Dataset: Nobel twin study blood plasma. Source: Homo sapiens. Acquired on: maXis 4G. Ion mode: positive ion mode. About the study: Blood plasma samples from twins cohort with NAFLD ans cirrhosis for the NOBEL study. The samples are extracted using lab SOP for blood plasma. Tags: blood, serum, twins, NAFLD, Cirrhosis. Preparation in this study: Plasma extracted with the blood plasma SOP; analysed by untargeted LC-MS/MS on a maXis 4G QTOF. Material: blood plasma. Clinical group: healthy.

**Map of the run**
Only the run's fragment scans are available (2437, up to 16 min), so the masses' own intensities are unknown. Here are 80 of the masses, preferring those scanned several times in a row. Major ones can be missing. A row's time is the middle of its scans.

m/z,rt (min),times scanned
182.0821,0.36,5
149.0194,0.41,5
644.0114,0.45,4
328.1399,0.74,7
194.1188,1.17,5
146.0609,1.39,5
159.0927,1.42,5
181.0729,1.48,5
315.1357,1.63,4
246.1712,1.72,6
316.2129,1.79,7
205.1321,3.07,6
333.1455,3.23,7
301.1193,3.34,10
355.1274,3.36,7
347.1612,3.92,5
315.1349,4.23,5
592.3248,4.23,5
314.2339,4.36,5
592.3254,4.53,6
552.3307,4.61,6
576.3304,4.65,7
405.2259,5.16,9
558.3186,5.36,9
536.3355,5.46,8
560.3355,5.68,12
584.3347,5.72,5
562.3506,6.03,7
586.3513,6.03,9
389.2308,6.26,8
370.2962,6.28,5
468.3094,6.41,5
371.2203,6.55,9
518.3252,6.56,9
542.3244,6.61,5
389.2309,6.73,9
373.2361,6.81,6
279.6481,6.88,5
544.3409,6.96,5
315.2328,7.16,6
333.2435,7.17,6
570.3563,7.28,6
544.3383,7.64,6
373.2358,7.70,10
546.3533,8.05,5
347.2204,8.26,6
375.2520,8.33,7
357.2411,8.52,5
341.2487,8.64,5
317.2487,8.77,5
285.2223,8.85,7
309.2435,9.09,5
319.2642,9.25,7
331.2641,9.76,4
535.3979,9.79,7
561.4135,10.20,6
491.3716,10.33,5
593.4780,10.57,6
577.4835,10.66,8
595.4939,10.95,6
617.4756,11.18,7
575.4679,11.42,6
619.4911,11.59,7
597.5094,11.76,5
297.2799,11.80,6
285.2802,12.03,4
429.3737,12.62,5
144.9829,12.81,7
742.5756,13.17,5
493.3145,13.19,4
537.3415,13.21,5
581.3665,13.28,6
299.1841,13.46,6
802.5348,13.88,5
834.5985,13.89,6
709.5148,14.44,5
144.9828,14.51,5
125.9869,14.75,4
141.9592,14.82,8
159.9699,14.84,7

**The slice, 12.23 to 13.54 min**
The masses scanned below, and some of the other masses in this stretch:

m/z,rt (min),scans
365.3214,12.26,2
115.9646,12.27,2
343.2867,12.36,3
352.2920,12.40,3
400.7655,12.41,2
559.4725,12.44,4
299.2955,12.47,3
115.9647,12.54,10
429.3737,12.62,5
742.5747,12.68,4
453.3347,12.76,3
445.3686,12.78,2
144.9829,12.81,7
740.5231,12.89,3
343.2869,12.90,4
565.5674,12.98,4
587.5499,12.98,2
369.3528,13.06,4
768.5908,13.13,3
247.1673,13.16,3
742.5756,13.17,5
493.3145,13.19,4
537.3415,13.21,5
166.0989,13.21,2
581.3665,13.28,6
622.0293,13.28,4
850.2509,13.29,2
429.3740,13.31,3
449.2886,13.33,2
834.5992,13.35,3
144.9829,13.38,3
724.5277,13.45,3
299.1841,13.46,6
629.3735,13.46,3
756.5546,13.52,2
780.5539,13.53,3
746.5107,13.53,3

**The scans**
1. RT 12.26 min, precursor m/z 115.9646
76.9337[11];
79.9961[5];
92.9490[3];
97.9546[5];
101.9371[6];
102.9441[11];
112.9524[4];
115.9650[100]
Likely inorganic or metal-containing ion.

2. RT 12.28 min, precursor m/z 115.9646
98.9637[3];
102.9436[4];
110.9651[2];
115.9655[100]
Likely inorganic or metal-containing ion. This scan alone may not settle the call.

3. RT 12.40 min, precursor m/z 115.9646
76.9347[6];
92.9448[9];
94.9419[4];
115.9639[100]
Likely inorganic or metal-containing ion. This scan alone may not settle the call.

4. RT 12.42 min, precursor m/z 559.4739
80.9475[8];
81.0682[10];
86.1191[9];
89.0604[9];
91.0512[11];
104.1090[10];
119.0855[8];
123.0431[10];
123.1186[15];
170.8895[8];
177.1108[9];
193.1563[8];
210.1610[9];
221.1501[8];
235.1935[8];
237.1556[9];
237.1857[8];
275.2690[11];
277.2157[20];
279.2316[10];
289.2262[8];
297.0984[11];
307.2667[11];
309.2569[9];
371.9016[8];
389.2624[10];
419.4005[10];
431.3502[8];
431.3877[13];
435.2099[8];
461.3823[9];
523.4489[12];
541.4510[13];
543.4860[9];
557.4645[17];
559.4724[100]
Best ion formula, uncertain: C36H63O4+. This scan alone may not settle the call.

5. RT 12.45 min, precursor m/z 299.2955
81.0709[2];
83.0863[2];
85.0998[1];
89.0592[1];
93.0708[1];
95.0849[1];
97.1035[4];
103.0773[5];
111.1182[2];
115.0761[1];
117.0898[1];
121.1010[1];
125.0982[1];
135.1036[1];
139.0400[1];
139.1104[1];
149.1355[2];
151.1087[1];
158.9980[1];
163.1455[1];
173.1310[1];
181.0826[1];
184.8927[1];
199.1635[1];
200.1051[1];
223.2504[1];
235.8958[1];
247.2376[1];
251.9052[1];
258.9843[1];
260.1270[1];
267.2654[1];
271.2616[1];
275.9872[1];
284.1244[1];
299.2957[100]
Ion C19H39O2+, likely [M+H]+ of C19H38O2; structure open.

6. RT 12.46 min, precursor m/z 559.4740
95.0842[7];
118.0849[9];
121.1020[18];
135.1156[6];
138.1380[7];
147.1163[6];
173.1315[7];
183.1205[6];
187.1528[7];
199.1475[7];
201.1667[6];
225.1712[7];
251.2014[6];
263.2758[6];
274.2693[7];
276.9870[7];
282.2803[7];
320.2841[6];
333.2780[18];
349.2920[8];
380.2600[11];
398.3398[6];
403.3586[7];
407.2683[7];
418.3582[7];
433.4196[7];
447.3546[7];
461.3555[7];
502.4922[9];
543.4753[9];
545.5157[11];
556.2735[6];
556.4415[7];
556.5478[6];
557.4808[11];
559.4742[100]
Best ion formula, uncertain: C36H63O4+. This scan alone may not settle the call.

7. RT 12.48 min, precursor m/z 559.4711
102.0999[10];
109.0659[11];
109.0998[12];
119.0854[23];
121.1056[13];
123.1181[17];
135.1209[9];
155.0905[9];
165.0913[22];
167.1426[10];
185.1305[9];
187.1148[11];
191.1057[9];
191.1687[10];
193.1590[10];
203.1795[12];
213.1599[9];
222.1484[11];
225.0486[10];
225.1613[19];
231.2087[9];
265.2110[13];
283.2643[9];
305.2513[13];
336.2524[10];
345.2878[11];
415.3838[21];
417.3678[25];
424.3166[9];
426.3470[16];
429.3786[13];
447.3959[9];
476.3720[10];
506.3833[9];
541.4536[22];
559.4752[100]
Best ion formula, uncertain: C36H63O4+. This scan alone may not settle the call.

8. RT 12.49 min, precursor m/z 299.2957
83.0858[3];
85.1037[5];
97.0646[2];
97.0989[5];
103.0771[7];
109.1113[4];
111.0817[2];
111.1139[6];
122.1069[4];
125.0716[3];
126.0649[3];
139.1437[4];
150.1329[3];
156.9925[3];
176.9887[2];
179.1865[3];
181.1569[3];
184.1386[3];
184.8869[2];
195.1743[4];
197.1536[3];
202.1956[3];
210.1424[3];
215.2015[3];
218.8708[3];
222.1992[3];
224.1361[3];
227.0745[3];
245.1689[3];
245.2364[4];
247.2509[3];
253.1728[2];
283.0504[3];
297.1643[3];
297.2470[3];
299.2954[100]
Best ion formula, uncertain: C19H39O2+.

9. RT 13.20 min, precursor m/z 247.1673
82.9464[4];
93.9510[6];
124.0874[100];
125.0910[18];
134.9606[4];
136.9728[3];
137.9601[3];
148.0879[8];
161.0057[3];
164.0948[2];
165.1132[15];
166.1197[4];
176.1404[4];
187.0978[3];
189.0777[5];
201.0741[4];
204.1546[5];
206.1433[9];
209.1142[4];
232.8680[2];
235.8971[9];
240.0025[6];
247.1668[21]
Best ion formula, uncertain: C12H19N6+. This scan alone may not settle the call.
Peak formulas, by exact mass: 124.0874 = C6H10N3+ | 148.0879 = C8H10N3+ (C4H9N3 lost) | 247.1668 = C12H19N6+ precursor

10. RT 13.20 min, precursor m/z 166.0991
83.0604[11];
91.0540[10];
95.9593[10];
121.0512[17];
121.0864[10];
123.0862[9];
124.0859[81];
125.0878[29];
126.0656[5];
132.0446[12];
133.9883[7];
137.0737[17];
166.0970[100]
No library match. Formula: undetermined. By mass alone: 91.0540 C7H7+, 83.0604 C4H7N2+.

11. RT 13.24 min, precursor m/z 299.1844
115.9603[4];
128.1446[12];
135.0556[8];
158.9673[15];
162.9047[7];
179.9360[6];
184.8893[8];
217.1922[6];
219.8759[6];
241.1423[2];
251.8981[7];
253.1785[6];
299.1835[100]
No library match. Formula: undetermined. Neutral losses: CH2O2 to 253.1785. By mass alone: 128.1446 C8H18N+.

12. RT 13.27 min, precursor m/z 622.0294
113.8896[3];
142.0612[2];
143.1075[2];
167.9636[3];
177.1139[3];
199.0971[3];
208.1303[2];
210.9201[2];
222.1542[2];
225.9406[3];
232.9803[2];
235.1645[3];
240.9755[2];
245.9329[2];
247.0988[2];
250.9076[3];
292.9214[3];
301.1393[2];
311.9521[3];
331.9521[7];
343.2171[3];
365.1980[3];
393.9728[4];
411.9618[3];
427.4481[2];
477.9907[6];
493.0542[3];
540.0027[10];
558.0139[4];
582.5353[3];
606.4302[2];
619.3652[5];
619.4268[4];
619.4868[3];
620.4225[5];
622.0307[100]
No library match. Formula: undetermined. Neutral losses: CH2O2 + H2O to 558.0139. By mass alone: 143.1075 C8H15O2+, 142.0612 C5H8N3O2+.

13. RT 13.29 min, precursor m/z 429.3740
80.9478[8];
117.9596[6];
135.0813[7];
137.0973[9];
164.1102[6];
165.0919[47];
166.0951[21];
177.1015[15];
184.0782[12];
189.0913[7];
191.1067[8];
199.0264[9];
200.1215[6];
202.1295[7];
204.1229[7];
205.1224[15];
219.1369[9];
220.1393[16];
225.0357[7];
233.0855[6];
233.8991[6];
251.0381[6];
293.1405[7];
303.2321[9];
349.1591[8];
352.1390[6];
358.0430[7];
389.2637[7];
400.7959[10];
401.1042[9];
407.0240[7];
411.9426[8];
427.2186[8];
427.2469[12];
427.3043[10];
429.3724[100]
Best ion formula, uncertain: C29H49O2+.

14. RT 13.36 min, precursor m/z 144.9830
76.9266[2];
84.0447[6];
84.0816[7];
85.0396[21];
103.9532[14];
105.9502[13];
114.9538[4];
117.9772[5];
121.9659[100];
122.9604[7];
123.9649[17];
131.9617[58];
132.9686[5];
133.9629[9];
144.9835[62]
Likely inorganic or metal-containing ion.

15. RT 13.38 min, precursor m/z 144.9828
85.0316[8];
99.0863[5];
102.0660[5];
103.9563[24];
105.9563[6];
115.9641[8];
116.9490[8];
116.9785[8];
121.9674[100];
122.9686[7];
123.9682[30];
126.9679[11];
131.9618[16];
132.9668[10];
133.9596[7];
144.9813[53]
Likely inorganic or metal-containing ion.

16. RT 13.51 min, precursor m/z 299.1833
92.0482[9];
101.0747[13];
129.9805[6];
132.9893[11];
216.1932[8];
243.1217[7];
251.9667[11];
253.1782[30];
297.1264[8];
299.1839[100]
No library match. Formula: undetermined. Neutral losses: CH2O2 to 253.1782, C4H8 to 243.1217.

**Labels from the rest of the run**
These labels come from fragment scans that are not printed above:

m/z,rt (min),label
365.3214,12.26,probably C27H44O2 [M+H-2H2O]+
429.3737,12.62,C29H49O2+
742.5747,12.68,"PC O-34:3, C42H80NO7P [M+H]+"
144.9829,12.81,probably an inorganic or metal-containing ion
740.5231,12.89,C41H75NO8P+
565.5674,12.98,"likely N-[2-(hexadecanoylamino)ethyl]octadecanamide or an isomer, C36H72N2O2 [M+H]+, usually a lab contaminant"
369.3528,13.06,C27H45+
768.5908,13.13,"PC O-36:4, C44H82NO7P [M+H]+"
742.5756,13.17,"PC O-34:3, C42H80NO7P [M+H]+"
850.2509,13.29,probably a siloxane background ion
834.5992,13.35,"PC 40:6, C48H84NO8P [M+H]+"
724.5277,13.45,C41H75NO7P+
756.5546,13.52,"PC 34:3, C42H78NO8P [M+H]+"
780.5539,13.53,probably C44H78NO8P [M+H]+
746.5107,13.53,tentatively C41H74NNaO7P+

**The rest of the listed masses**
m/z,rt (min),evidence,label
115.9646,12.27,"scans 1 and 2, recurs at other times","probably an inorganic or metal-containing ion (perhaps background, or a peak's tail)"
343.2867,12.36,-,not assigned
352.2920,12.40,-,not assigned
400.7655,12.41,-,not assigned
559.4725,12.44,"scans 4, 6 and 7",tentatively C36H63O4+
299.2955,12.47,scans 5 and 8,probably C19H38O2 [M+H]+
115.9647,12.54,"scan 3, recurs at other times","probably an inorganic or metal-containing ion (perhaps background, or a peak's tail)"
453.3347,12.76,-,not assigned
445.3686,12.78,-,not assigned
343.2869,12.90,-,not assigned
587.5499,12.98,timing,"probably [M+Na]+ of the molecule that gives 565.5674 (likely N-[2-(hexadecanoylamino)ethyl]octadecanamide or an isomer), usually a lab contaminant"
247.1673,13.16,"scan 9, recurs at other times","tentatively C12H19N6+ (perhaps background, or a peak's tail)"
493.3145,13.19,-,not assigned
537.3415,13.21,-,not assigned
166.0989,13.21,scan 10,not assigned
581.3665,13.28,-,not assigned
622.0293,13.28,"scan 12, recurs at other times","not assigned (perhaps background, or a peak's tail)"
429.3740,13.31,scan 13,tentatively C29H49O2+
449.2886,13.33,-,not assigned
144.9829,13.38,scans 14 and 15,probably an inorganic or metal-containing ion
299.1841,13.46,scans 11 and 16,not assigned
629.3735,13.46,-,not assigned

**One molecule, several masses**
- At 12.98 min, 2 masses probably come from one molecule, likely N-[2-(hexadecanoylamino)ethyl]octadecanamide or an isomer (C36H72N2O2), usually a lab contaminant: 565.5674 [M+H]+ and 587.5499 [M+Na]+.